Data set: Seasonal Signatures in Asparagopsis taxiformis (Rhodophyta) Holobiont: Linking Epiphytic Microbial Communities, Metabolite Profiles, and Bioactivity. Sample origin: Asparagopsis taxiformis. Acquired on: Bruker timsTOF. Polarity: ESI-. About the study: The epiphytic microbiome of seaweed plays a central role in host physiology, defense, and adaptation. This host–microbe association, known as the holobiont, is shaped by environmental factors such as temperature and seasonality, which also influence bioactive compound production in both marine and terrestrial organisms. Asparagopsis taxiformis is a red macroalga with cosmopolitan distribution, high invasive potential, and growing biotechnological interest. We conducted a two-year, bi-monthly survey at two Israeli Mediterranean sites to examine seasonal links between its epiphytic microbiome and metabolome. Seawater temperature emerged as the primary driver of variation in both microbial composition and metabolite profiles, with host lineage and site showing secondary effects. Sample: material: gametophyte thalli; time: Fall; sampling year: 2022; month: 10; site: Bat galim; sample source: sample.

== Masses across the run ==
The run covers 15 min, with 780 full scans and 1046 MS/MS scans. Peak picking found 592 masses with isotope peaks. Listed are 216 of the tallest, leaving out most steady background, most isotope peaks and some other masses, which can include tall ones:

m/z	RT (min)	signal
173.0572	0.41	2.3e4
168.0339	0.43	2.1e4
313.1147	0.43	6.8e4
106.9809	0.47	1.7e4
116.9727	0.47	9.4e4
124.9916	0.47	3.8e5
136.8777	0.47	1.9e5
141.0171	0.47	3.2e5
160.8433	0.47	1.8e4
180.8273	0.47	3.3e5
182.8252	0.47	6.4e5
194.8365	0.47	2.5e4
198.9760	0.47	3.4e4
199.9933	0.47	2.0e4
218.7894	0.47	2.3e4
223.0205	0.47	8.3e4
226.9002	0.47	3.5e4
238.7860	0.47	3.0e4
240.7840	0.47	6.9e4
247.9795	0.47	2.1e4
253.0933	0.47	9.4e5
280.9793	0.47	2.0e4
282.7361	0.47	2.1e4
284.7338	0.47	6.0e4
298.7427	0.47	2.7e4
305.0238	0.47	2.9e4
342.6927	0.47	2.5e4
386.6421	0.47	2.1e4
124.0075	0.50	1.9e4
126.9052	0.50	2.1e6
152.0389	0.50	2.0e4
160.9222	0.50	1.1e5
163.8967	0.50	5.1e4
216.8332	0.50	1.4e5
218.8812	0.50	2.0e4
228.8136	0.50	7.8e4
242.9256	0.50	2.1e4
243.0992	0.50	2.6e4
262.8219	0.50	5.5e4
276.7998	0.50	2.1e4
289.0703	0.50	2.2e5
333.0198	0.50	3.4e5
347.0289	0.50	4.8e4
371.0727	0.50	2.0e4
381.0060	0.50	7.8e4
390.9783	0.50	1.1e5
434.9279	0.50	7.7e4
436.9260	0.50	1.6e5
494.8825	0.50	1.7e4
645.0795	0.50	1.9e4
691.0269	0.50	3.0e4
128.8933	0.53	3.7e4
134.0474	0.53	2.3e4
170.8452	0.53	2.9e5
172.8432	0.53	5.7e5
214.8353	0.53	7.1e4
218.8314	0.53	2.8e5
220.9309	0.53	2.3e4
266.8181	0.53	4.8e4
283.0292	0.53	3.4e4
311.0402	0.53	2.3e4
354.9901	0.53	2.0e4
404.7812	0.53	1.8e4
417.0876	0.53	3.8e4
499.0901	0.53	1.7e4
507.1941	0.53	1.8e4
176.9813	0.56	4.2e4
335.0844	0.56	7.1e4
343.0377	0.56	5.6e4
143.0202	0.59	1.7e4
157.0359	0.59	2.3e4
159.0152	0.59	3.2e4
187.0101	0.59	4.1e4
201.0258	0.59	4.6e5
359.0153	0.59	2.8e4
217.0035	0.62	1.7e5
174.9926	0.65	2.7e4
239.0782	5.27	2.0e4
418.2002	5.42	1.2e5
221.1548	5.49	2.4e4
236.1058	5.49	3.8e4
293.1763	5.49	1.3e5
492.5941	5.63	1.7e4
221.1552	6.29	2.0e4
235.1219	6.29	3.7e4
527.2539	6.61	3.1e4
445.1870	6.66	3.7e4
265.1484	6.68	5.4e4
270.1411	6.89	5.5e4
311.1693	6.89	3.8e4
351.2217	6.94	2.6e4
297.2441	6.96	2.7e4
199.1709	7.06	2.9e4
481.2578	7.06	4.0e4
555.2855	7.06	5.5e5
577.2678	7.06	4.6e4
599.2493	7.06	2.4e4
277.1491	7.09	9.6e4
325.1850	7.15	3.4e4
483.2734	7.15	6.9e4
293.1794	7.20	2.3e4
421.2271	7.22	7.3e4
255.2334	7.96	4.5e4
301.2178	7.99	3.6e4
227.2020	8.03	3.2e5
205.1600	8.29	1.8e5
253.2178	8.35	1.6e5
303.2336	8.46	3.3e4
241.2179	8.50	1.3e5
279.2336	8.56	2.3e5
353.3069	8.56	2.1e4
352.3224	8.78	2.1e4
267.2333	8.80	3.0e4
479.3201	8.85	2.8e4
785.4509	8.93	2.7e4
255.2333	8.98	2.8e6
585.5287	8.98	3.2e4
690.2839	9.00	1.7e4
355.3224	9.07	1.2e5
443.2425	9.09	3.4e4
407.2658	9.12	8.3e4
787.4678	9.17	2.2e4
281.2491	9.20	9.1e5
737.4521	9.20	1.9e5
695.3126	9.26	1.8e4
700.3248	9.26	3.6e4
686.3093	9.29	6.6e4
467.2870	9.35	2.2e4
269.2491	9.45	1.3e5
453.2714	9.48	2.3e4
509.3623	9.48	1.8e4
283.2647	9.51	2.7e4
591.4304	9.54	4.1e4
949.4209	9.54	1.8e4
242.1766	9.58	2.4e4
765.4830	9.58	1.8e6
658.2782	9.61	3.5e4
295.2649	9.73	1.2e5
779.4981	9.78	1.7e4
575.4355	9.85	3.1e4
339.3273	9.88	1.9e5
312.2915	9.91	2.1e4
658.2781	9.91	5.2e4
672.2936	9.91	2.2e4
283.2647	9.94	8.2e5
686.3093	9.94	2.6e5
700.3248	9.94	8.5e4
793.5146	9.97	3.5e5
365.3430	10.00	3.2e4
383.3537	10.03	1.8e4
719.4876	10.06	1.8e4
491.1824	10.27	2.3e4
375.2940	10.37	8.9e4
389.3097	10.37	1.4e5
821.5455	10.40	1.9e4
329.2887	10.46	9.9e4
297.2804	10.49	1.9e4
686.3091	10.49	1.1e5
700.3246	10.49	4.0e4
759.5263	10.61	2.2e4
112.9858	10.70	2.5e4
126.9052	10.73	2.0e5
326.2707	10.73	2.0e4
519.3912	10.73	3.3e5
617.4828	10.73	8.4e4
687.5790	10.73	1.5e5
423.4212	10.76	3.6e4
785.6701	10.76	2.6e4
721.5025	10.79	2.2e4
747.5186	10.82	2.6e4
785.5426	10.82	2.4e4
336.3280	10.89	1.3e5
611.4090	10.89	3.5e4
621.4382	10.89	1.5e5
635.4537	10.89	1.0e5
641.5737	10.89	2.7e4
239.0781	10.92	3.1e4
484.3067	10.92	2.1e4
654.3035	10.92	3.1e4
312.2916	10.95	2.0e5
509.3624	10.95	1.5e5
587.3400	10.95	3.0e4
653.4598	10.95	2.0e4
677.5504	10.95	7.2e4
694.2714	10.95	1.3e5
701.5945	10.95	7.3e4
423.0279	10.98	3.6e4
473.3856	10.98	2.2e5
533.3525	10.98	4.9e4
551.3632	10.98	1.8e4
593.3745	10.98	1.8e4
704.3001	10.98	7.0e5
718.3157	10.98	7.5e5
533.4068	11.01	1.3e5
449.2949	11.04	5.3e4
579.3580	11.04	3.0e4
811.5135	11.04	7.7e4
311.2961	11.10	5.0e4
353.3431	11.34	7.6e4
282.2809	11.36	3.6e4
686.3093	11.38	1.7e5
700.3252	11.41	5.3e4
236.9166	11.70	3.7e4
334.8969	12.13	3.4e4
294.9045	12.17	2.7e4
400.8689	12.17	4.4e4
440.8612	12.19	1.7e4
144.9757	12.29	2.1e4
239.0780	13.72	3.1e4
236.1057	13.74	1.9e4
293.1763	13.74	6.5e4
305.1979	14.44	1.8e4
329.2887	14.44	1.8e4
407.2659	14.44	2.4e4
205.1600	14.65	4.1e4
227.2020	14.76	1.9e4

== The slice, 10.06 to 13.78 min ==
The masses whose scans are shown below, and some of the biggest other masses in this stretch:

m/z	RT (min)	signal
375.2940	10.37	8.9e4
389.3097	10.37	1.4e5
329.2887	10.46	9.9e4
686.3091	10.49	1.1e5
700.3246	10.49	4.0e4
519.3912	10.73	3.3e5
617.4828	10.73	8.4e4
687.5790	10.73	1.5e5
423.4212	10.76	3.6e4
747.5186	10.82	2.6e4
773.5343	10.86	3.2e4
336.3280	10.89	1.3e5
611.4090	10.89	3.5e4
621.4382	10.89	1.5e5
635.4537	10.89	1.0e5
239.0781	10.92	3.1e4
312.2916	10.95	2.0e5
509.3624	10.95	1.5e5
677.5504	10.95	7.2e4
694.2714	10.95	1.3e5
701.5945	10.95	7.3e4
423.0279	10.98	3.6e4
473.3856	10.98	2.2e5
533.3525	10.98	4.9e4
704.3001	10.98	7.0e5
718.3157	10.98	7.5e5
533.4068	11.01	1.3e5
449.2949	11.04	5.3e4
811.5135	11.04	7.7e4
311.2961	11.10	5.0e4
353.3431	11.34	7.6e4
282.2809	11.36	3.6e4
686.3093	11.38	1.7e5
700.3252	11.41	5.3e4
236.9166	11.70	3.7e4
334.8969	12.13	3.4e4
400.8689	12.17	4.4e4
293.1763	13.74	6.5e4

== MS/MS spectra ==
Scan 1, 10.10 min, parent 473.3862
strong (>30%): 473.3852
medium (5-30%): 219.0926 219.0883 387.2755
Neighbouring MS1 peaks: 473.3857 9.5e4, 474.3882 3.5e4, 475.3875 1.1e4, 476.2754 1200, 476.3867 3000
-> Ion formula probably C27H53O6-. Another ion of the same compound would help confirm this. Confidence 0.70.
Fragment ions:
- 219.0883 C9H15O6-
- 387.2755 C21H39O6- loss of C6H14
- 473.3852 precursor

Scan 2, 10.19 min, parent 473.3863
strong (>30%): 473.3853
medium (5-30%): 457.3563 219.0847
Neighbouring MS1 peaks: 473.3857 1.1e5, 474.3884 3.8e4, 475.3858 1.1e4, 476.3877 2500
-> Ion formula probably C27H53O6-. Another ion of the same compound would help confirm this.

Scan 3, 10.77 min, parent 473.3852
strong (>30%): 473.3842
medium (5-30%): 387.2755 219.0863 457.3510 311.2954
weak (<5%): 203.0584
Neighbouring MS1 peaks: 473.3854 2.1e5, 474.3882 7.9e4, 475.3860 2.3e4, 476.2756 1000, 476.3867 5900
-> Composition C27H53O6-; not identified further. A better scan would help confirm this.

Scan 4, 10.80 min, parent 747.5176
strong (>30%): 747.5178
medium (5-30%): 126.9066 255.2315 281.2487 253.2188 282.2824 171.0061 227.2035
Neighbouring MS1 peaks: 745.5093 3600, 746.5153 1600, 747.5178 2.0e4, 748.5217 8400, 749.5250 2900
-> Composition C40H76O10P-; not identified further. A better scan would help confirm this.

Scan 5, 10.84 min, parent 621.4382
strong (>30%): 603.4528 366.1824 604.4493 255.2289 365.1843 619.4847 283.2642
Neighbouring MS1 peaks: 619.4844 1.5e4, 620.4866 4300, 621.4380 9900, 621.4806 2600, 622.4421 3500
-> Ion formula probably C36H61O8-. A better scan would help confirm this. Some main peaks are unassigned, so the spectrum may be mixed.

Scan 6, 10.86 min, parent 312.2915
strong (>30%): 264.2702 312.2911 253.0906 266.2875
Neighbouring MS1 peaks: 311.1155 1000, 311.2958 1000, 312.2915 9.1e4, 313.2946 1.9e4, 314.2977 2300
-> Ion formula probably C19H38NO2-. Confidence 0.81.
Fragment ions:
- 264.2702 C18H34N- loss of CH4O2
- 312.2911 precursor

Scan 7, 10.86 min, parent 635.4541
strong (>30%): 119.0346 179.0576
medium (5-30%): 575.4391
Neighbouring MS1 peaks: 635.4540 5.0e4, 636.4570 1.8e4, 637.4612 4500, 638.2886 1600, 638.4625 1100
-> Composition C37H63O8-; not identified further. A better scan would help confirm this. Confidence 0.97.
Fragment ions:
- 119.0346 C4H7O4-

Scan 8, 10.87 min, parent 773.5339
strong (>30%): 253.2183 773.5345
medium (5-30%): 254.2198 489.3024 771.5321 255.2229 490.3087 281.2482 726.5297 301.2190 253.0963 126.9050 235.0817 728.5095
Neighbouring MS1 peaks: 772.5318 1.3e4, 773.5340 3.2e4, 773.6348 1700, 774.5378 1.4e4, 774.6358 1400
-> Ion C42H78O10P-, likely [M-H]- of C42H79O10P; structure open. Confidence 0.77.
Fragment ions:
- 235.0817 C9H15O7-
- 253.2183 C16H29O2-
- 281.2482 C18H33O2-

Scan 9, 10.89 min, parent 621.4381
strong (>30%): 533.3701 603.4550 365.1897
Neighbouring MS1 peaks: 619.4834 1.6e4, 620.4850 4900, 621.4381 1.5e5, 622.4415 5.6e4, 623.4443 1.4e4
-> Appears at about the same time as scan 7, and together they fit one molecule, C35H60O6, as [M+CH3COO]- there and [M+HCOO]- here. That would make the ion C36H61O8-.

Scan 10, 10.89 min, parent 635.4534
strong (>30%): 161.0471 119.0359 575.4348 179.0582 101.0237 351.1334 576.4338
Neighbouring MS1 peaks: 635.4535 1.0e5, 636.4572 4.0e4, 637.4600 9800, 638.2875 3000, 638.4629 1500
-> Composition C37H63O8-; not identified further. A better scan would help confirm this.

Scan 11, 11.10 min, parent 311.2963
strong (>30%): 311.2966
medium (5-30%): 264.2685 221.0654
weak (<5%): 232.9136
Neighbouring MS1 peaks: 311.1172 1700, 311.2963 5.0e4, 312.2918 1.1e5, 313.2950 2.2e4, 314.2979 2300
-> Ion formula probably C20H39O2-.

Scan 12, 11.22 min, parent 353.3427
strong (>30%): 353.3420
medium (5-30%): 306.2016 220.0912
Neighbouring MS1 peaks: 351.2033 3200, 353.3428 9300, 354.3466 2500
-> Ion formula probably C23H45O2-. A better scan would help confirm this.

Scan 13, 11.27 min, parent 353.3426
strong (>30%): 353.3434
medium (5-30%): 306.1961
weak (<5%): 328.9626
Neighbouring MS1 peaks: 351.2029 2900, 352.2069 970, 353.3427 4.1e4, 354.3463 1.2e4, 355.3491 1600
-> Composition C23H45O2-; not identified further. A better scan would help confirm this.

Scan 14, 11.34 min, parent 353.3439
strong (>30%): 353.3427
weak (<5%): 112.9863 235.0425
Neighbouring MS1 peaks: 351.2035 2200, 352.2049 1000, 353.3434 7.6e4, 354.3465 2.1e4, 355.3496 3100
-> Composition C23H45O2-; not identified further. A better scan would help confirm this.

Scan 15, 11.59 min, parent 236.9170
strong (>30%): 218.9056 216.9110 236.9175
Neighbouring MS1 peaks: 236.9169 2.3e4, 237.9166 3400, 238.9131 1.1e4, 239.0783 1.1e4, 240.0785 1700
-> Likely inorganic or metal-containing ion. A better scan would help confirm this. Confidence 0.76.

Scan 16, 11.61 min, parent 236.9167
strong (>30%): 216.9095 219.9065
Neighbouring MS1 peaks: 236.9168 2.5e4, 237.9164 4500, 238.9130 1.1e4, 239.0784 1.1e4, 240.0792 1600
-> Likely inorganic or metal-containing ion. A better scan would help confirm this. Confidence 0.78.

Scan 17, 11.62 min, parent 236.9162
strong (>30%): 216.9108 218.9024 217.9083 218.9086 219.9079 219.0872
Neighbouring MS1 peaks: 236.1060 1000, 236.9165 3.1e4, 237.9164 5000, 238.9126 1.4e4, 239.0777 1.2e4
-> Likely inorganic or metal-containing ion. A better scan would help confirm this. Confidence 0.78.

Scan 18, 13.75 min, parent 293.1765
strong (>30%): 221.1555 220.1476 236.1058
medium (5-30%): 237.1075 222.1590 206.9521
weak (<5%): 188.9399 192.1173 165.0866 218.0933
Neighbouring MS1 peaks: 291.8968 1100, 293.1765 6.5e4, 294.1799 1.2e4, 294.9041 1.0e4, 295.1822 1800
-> Composition C17H25O4-; not identified further. Confidence 1.00.
Fragment ions:
- 220.1476 C14H20O2-•
- 221.1555 C14H21O2- loss of C3H4O2
- 236.1058 C13H16O4-•

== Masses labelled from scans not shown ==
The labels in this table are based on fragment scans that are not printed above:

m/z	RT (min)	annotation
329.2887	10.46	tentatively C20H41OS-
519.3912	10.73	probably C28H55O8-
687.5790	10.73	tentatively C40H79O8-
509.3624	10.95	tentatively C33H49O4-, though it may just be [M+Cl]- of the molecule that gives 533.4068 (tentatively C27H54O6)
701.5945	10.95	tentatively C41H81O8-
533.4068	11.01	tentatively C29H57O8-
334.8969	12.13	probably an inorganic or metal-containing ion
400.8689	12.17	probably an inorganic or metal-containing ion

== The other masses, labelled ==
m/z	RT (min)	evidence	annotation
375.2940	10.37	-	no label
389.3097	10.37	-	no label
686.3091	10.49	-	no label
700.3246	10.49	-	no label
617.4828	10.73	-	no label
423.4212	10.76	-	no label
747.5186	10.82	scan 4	probably C40H76O10P-
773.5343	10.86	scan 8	probably C42H79O10P [M-H]-
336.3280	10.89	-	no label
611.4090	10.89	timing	probably [M+Cl]- of the molecule that gives 635.4537 (C35H60O6)
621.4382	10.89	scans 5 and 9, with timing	probably [M+HCOO]- of the molecule that gives 635.4537 (C35H60O6)
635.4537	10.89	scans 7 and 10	probably C37H63O8-, which with 621.4382 and 611.4090 fits [M+CH3COO]- of C35H60O6
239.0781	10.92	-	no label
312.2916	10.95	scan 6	tentatively C19H38NO2-
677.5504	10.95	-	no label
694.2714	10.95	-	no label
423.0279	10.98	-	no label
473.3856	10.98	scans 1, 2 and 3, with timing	probably [M-H]- of the molecule that gives 533.4068 (tentatively C27H54O6)
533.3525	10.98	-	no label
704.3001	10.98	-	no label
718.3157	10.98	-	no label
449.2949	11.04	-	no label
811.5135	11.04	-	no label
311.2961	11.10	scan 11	tentatively C20H39O2-
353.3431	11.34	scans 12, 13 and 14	tentatively C23H45O2-
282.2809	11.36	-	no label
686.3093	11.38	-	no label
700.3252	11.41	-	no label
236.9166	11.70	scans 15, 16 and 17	probably an inorganic or metal-containing ion
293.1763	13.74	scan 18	C17H25O4-

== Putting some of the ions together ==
- At 10.89 min, 3 masses probably come from one molecule, C35H60O6: 635.4537 [M+CH3COO]-, 621.4382 [M+HCOO]- and 611.4090 [M+Cl]-.
- At 11.01 min, 2 masses probably come from one molecule, C27H54O6: 533.4068 [M+CH3COO]- and 473.3856 [M-H]-.